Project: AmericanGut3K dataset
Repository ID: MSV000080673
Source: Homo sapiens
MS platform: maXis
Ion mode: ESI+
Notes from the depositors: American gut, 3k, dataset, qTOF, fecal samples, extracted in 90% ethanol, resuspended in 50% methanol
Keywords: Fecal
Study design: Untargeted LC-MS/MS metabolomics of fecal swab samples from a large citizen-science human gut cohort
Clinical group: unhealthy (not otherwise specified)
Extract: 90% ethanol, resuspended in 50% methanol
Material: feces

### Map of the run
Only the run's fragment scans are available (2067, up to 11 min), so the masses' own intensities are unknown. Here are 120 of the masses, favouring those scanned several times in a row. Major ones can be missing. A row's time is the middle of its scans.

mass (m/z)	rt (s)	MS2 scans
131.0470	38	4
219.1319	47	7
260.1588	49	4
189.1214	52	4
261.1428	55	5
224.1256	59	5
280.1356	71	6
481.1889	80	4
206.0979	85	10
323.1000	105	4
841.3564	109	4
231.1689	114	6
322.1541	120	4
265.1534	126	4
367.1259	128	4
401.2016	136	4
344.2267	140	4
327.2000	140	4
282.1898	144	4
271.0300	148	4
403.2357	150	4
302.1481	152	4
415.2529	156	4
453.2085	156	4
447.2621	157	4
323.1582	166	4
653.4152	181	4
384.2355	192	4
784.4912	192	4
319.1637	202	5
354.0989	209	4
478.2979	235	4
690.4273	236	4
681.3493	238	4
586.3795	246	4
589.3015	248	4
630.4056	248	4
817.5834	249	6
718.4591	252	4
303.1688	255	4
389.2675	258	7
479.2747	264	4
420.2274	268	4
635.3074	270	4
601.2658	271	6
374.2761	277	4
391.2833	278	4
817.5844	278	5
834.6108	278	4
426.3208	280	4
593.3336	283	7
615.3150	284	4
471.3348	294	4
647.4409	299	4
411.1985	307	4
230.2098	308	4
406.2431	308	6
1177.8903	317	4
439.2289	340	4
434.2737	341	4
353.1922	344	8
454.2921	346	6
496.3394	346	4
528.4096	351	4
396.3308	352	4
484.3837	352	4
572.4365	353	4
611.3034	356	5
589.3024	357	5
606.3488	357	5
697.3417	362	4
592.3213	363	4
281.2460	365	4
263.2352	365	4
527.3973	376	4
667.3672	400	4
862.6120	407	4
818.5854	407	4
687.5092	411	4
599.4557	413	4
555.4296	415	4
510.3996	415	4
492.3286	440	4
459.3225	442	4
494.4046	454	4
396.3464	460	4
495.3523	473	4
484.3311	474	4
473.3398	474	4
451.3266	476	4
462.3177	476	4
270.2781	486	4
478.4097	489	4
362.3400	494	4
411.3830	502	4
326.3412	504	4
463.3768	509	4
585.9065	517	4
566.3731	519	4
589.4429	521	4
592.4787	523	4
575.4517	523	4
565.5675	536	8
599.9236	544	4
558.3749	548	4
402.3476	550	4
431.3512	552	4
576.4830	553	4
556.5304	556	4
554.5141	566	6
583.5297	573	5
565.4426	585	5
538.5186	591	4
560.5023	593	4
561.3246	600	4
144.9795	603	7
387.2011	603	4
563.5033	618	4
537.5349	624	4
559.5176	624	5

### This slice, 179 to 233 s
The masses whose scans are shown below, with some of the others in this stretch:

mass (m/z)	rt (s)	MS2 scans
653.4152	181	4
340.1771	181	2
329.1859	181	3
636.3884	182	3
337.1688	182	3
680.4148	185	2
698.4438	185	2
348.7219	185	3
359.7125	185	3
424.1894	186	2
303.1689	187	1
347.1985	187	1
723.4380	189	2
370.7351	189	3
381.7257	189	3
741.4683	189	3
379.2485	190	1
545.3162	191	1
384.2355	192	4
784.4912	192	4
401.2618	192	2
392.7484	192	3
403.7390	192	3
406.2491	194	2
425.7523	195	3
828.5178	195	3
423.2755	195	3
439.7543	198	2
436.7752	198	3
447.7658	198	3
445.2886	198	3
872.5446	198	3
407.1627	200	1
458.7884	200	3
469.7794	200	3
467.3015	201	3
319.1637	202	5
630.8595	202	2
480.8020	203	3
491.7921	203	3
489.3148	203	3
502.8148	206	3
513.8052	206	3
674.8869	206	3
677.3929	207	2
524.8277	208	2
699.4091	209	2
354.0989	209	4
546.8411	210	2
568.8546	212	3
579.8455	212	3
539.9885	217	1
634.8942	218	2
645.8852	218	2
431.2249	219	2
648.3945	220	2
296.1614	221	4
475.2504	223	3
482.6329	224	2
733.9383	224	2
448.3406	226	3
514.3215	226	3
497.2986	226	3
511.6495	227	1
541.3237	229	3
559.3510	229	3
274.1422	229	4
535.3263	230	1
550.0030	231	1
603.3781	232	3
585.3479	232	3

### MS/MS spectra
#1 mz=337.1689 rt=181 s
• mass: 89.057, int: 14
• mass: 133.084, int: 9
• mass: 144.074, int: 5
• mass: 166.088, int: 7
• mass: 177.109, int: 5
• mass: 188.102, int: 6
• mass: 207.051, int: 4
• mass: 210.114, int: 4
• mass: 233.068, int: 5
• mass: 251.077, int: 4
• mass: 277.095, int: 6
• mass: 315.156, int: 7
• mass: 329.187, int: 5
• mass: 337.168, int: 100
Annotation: Ion formula probably C15H26N2NaO5+. Another ion of the same compound would help confirm this. Estimated probability 0.54.
Peaks:
  337.168: C15H26N2NaO5+ (precursor)
  188.102: C10H15NNaO+
  177.109: C8H17O4+
  89.057: C4H9O2+

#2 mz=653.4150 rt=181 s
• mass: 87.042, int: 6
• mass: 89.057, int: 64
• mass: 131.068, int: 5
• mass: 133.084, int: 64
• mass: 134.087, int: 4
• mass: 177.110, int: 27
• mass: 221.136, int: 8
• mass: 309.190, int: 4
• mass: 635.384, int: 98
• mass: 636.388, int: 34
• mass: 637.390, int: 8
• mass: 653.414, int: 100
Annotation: Low-mass fragments fit 89.057 C4H9O2+, 87.042 C4H7O2+. No confident formula. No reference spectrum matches.

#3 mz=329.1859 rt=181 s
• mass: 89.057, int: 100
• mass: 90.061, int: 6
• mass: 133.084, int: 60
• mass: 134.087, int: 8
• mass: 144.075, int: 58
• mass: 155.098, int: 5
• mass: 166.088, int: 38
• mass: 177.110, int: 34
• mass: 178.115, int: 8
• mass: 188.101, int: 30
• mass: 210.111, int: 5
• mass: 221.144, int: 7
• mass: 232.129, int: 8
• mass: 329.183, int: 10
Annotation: Ion formula probably C19H25N2O3+. This scan alone may not settle the call. Estimated probability 0.84.
Peaks:
  329.183: C19H25N2O3+ (precursor)
  232.129: C14H18NO2+
  210.111: C11H16NO3+

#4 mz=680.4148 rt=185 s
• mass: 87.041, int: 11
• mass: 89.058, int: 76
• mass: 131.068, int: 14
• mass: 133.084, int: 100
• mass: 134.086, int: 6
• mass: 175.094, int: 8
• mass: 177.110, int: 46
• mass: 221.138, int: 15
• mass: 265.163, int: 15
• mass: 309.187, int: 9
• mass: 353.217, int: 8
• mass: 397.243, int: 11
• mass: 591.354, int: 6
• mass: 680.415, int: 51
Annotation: Low-mass fragments fit 89.058 C4H9O2+. Tentative formulas, best first: C33H63NO11P+, score 0.15. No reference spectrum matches.

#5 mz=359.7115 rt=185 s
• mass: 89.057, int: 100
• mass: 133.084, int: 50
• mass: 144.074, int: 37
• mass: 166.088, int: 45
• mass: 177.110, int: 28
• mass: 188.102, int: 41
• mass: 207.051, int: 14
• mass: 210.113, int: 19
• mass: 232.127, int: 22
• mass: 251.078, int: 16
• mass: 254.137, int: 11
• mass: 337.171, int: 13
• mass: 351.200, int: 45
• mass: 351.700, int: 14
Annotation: Low-mass fragments fit 89.057 C4H9O2+. No confident formula. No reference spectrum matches.

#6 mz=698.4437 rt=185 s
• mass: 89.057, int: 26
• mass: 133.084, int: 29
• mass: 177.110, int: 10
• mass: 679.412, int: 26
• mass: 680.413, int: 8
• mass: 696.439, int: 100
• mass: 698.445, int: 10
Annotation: [M+NH4]+ of C30H62O16; best candidate, uncertain: HO-PEG15-OH, OCCOCCOCCOCCOCCOCCOCCOCCOCCOCCOCCOCCOCCOCCOCCO. What was isolated is the M+2 isotope of that ion. Estimated probability 0.70.

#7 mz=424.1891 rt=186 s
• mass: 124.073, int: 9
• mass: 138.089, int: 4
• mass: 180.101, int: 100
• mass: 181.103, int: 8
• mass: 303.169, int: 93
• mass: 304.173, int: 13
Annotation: Tentative formulas, best first: C20H30N3O5S+, score 0.14. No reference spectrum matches.

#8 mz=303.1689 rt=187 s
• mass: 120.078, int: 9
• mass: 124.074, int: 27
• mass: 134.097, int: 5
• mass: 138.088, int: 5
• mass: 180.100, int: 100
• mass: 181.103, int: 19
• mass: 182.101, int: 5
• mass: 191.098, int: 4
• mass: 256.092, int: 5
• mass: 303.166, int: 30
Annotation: Ion formula probably C17H23N2O3+. Estimated probability 0.53.
Peaks:
  303.166: C17H23N2O3+ (precursor)
  180.100: C10H14NO2+
  134.097: C9H12N+
  124.074: C7H10NO+

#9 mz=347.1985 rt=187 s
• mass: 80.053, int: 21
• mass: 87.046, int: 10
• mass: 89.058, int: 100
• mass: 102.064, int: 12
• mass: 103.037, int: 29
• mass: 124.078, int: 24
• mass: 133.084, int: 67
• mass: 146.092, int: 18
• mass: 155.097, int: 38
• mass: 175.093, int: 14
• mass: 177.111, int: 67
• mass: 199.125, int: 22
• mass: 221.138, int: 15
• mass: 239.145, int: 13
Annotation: Reads as magnesium adduct ion (MgC18H31N2OS+). Estimated probability 0.64.

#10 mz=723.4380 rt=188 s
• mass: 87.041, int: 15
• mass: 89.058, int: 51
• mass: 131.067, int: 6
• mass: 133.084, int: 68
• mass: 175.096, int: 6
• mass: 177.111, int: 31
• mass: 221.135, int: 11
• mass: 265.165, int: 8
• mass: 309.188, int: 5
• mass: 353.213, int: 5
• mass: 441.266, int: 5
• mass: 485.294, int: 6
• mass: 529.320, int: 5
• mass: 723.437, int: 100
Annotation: [M+H]+ of C32H66O17; best candidate, uncertain: HO-PEG16-OH, OCCOCCOCCOCCOCCOCCOCCOCCOCCOCCOCCOCCOCCOCCOCCOCCO. Estimated probability 0.65. Class: Organooxygen compounds. This scan alone may not settle the call.
Peaks:
  723.437: C32H67O17+ (precursor)
  529.320: C24H49O12+
  485.294: C22H45O11+
  441.266: C20H41O10+
  353.213: C16H33O8+
  309.188: C14H29O7+
  265.165: C12H25O6+
  221.135: C10H21O5+
  177.111: C8H17O4+
  175.096: C8H15O4+
  131.067: C6H11O3+
  89.058: C4H9O2+
  87.041: C4H7O2+
Candidates for C32H66O17 [M+H]+, with the chance of each:
  HO-PEG16-OH, OCCOCCOCCOCCOCCOCCOCCOCCOCCOCCOCCOCCOCCOCCOCCOCCO (0.65)
  something else (0.35)

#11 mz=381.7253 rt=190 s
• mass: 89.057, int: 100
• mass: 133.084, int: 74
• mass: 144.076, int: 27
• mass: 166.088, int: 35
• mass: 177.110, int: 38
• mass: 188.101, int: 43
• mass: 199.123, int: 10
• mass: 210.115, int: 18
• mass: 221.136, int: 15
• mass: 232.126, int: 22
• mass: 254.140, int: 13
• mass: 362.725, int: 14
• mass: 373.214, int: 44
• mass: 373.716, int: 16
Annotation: Low-mass fragments fit 89.057 C4H9O2+. No confident formula. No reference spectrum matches.

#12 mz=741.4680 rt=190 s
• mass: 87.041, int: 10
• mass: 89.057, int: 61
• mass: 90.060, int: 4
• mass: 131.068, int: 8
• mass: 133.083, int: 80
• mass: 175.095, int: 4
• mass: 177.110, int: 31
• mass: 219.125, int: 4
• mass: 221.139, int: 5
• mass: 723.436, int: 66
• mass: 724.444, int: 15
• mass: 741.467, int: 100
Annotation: Mass differences fit NH3 to 724.444. Low-mass fragments fit 89.057 C4H9O2+. No confident formula. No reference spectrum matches.

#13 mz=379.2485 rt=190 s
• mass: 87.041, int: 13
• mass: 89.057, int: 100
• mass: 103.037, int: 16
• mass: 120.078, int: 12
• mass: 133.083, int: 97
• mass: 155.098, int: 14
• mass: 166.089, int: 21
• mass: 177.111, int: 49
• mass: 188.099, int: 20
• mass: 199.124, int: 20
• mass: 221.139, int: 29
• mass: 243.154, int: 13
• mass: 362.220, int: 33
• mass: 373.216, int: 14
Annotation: Ion formula probably C22H35O5+. This scan alone may not settle the call. Estimated probability 0.73.
Peaks:
  103.037: C4H7O3+

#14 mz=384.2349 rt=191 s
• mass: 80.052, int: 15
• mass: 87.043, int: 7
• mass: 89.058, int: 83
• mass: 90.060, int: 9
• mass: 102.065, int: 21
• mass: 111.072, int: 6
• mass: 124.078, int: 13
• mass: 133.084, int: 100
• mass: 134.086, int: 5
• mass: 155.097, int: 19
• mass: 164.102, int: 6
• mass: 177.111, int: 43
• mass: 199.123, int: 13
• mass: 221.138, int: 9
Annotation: Ion formula probably C20H34NO6+. This scan alone may not settle the call. Estimated probability 0.84.
Peaks:
  221.138: C10H21O5+
  177.111: C8H17O4+
  89.058: C4H9O2+
  87.043: C4H7O2+

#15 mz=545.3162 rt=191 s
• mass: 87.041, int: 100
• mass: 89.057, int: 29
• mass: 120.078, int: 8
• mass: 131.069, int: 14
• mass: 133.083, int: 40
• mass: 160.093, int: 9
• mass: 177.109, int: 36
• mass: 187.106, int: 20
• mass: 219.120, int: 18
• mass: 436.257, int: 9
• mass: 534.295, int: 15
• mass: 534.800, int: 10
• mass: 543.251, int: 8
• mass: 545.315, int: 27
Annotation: Ion formula probably C24H49O13+. This scan alone may not settle the call. Much of the strong signal is not assigned to this ion.

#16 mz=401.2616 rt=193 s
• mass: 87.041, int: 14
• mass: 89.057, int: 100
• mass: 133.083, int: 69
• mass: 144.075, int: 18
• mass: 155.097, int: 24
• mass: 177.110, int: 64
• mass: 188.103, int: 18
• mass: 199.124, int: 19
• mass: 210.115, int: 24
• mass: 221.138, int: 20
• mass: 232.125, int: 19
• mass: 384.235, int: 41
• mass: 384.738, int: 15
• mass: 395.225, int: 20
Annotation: Ion formula probably C20H37N2O6+. This scan alone may not settle the call. Estimated probability 0.78.
Peaks:
  384.235: C20H34NO6+
  221.138: C10H21O5+
  177.110: C8H17O4+
  89.057: C4H9O2+

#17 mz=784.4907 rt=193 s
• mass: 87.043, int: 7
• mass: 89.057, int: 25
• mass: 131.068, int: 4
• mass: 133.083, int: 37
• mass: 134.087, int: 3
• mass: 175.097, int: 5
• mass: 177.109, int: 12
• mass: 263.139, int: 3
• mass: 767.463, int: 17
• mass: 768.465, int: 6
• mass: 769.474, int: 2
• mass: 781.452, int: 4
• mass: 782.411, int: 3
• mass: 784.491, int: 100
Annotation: [M+NH4]+ of C34H70O18, probably HO-PEG17-OH, OCCOCCOCCOCCOCCOCCOCCOCCOCCOCCOCCOCCOCCOCCOCCOCCOCCO. Estimated probability 0.78. Class: Organooxygen compounds.
Peaks:
  784.491: C34H74NO18+ (precursor)
  767.463: C34H71O18+
  263.139: C19H19O+
  177.109: C8H17O4+ (*CCOCCOCCOCCO)
  175.097: C8H15O4+
  131.068: C6H11O3+
  89.057: C4H9O2+ (*CCOCCO)
  87.043: C4H7O2+
Candidates for C34H70O18 [M+NH4]+, with the chance of each:
  HO-PEG17-OH, OCCOCCOCCOCCOCCOCCOCCOCCOCCOCCOCCOCCOCCOCCOCCOCCOCCO (0.78)
  something else (0.22)

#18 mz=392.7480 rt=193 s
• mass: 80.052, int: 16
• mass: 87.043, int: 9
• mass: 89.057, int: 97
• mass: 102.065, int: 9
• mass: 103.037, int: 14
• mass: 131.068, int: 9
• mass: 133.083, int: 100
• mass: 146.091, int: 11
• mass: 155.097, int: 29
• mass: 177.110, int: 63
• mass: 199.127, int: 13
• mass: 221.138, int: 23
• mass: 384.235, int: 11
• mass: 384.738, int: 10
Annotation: Low-mass fragments fit 103.037 C4H7O3+, 87.043 C4H7O2+. No confident formula. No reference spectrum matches.

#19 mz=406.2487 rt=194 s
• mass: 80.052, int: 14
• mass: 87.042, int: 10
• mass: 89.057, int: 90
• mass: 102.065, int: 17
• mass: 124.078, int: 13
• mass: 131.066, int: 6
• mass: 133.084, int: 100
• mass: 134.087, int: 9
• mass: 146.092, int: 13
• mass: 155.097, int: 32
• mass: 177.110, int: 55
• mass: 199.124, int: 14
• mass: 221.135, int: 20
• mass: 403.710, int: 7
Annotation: Low-mass fragments fit 89.057 C4H9O2+, 87.042 C4H7O2+. No confident formula. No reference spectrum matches.

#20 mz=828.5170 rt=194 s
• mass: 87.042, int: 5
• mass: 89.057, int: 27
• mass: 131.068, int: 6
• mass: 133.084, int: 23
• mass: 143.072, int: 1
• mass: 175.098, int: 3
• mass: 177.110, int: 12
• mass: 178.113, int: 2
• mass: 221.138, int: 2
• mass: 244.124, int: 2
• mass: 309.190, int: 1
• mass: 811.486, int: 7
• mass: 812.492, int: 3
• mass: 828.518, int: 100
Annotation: Ion formula probably C36H78NO19+. Estimated probability 0.84. Class: Organooxygen compounds.
Peaks:
  828.518: C36H78NO19+ (precursor)
  811.486: C36H75O19+
  309.190: C14H29O7+
  221.138: C10H21O5+
  177.110: C8H17O4+
  131.068: C6H11O3+
  87.042: C4H7O2+

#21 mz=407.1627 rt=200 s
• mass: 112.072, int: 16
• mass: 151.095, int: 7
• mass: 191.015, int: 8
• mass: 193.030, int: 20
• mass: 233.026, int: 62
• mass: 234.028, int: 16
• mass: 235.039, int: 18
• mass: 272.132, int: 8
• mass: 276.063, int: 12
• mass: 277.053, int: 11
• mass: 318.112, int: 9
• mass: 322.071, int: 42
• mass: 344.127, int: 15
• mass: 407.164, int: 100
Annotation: No confident formula. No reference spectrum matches.

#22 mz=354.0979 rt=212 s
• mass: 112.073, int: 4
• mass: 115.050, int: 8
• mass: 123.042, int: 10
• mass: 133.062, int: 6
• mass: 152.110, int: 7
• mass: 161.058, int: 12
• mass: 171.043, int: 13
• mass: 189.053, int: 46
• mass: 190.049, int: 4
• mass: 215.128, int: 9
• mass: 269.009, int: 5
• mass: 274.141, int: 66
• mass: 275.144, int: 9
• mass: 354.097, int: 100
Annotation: C16H20NO6S+; most likely C16H19NO6S as [M+H]+. No structure assigned. Estimated probability 0.95.
Peaks:
  354.097: C16H20NO6S+ (precursor)
  274.141: C16H20NO3+
  269.009: C11H9O6S+
  190.049: C10H8NO3+
  189.053: C11H9O3+
  171.043: C11H7O2+
  161.058: C10H9O2+
  133.062: C9H9O+
  123.042: C7H7O2+
  112.073: C6H10NO+
Candidates for C16H19NO6S [M+H]+, with the chance of each:
  O=C(C=CC=Cc1ccc(O)c(OS(=O)(=O)O)c1)N1CCCCC1 (in silico) (0.08)
  O=C(C=CC=Cc1ccc(OS(=O)(=O)O)c(O)c1)N1CCCCC1 (in silico) (0.07)
  something else (0.85)

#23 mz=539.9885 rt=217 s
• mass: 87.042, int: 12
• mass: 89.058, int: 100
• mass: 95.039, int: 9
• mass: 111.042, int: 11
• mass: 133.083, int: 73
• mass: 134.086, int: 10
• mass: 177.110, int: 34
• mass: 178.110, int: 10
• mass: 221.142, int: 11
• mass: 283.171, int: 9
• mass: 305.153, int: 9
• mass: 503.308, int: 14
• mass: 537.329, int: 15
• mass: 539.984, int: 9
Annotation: Low-mass fragments fit 89.058 C4H9O2+, 87.042 C4H7O2+. No confident formula. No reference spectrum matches.

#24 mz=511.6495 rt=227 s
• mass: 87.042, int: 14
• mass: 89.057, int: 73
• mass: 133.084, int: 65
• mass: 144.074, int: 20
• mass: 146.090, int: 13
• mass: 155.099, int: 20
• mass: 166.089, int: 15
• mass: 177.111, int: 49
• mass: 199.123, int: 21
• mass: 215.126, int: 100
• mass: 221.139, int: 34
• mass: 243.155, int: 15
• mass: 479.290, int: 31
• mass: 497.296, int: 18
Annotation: Low-mass fragments fit 89.057 C4H9O2+, 87.042 C4H7O2+. No confident formula. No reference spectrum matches.

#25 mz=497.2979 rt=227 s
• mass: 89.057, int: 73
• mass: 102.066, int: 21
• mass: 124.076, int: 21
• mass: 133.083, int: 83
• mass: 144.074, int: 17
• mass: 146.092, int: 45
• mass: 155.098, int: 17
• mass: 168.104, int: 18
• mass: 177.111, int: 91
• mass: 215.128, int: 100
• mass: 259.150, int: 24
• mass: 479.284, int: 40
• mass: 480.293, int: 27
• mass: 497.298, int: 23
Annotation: Ion formula probably C23H45O11+. This scan alone may not settle the call. Estimated probability 0.74.
Peaks:
  497.298: C23H45O11+ (precursor)
  479.284: C23H43O10+
  259.150: C13H23O5+
  215.128: C11H19O4+
  177.111: C8H17O4+
  89.057: C4H9O2+
Candidates for C23H44O11 [M+H]+, with the chance of each:
  C#CCOCCOCCOCCOCCOCCOCCOCCOCCOCCOCCO (0.13)
  something else (0.87)

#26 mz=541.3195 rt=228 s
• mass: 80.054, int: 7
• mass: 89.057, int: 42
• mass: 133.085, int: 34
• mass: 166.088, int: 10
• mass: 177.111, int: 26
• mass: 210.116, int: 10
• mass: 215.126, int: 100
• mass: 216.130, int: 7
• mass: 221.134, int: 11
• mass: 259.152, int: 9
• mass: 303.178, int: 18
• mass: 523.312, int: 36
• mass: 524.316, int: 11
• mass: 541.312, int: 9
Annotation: Ion formula probably C25H49O12+. Estimated probability 0.71.
Peaks:
  541.312: C25H49O12+ (precursor)
  523.312: C25H47O11+
  303.178: C15H27O6+
  259.152: C13H23O5+
  215.126: C11H19O4+
  177.111: C8H17O4+
  89.057: C4H9O2+
Candidates for C25H48O12 [M+H]+, with the chance of each:
  O=C(O)CCCCCCCC(=O)OCCOCCOCCOCCOCCOCCOCCOCCO (in silico) (0.17)
  something else (0.83)

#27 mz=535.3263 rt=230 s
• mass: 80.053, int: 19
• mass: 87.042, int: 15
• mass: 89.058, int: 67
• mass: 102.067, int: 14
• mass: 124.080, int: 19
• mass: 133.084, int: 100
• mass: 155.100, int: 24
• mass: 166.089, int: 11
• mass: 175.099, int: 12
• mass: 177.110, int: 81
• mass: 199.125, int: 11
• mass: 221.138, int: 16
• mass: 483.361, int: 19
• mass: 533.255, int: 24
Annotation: Low-mass fragments fit 89.058 C4H9O2+, 87.042 C4H7O2+. No confident formula. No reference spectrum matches.

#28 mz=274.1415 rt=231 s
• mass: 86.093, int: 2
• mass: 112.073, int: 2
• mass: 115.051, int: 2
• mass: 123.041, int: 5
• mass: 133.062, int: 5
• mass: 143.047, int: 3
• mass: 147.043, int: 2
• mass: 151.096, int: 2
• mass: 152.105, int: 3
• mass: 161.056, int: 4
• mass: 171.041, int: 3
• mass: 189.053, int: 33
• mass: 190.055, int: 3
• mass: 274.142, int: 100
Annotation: Composition C16H20NO3+; not identified further. Estimated probability 1.00.
Peaks:
  274.142: C16H20NO3+ (precursor)
  189.053: C11H9O3+
  171.041: C11H7O2+
  152.105: C9H14NO+
  147.043: C9H7O2+
  143.047: C10H7O+
  112.073: C6H10NO+

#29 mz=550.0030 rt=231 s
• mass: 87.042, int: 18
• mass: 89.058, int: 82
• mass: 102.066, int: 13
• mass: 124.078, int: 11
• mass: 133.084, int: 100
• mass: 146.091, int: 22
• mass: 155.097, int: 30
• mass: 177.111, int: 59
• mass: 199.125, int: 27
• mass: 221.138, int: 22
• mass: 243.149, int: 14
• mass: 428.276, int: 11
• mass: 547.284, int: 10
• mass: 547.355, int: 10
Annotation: Low-mass fragments fit 89.058 C4H9O2+, 87.042 C4H7O2+. No confident formula. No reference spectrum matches.

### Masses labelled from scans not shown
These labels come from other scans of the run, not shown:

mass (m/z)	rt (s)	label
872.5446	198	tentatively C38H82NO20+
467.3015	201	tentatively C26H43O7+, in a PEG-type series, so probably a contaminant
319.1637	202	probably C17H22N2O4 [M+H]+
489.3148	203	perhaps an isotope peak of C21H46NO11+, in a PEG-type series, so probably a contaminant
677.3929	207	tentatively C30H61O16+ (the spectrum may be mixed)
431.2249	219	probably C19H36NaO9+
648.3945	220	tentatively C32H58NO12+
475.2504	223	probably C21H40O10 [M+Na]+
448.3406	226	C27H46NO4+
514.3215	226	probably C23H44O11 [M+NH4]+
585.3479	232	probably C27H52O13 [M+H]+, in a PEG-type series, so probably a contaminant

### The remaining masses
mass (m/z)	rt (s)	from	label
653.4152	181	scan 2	unknown
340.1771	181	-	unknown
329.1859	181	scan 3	tentatively C19H25N2O3+
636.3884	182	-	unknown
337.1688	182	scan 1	tentatively C15H26N2NaO5+
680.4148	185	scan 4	unknown
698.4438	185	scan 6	perhaps an isotope peak of C30H66NO16+
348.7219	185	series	probably an ethoxylated polymer, in a series 44.026 Da apart in neutral mass
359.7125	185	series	probably an ethoxylated polymer, in a series 44.026 Da apart in neutral mass
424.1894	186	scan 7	unknown
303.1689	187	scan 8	tentatively C17H23N2O3+
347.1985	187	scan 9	probably a magnesium adduct ion
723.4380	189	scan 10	tentatively HO-PEG16-OH, C32H66O17 [M+H]+, usually a lab contaminant
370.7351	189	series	probably an ethoxylated polymer, in a series 44.026 Da apart in neutral mass
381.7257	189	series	probably an ethoxylated polymer, in a series 44.026 Da apart in neutral mass
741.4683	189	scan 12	unknown
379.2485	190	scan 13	tentatively C22H35O5+, in a PEG-type series, so probably a contaminant
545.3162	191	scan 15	tentatively C24H49O13+ (the spectrum may be mixed)
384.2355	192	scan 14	tentatively C20H34NO6+
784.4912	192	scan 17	likely HO-PEG17-OH, C34H70O18 [M+NH4]+, usually a lab contaminant
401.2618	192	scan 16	tentatively C20H37N2O6+
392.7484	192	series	probably an ethoxylated polymer, in a series 44.026 Da apart in neutral mass
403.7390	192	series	probably an ethoxylated polymer, in a series 44.026 Da apart in neutral mass
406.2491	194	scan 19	unknown
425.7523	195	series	probably an ethoxylated polymer, in a series 44.026 Da apart in neutral mass
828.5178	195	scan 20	tentatively C36H78NO19+
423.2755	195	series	probably an ethoxylated polymer, in a series 44.026 Da apart in neutral mass
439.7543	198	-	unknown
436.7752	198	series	probably an ethoxylated polymer, in a series 44.026 Da apart in neutral mass
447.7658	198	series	probably an ethoxylated polymer, in a series 44.026 Da apart in neutral mass
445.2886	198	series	probably an ethoxylated polymer, in a series 44.026 Da apart in neutral mass
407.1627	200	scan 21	unknown
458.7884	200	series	probably an ethoxylated polymer, in a series 44.026 Da apart in neutral mass
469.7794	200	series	probably an ethoxylated polymer, in a series 44.026 Da apart in neutral mass
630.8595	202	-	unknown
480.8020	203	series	probably an ethoxylated polymer, in a series 44.026 Da apart in neutral mass
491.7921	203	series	probably an ethoxylated polymer, in a series 44.026 Da apart in neutral mass
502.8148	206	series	probably an ethoxylated polymer, in a series 44.026 Da apart in neutral mass
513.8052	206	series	probably an ethoxylated polymer, in a series 44.026 Da apart in neutral mass
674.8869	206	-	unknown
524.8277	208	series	probably an ethoxylated polymer, in a series 44.026 Da apart in neutral mass
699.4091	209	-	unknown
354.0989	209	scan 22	probably C16H19NO6S [M+H]+
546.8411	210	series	probably an ethoxylated polymer, in a series 44.026 Da apart in neutral mass
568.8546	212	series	probably an ethoxylated polymer, in a series 44.026 Da apart in neutral mass
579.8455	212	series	probably an ethoxylated polymer, in a series 44.026 Da apart in neutral mass
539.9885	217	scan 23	unknown
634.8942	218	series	probably an ethoxylated polymer, in a series 44.026 Da apart in neutral mass
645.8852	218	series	probably an ethoxylated polymer, in a series 44.026 Da apart in neutral mass
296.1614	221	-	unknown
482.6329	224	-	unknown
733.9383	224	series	probably an ethoxylated polymer, in a series 44.026 Da apart in neutral mass
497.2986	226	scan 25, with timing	probably [M+H]+ of the molecule that gives 514.3215 (C23H44O11)
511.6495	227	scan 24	unknown
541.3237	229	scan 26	tentatively C25H49O12+, in a PEG-type series, so probably a contaminant
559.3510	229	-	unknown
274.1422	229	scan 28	C16H20NO3+
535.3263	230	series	probably an ethoxylated polymer, in a series 44.026 Da apart in neutral mass
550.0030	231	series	probably an ethoxylated polymer, in a series 44.026 Da apart in neutral mass
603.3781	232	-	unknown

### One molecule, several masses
- At 226 s, 2 masses probably come from one molecule, C23H44O11: 514.3215 [M+NH4]+ and 497.2986 [M+H]+.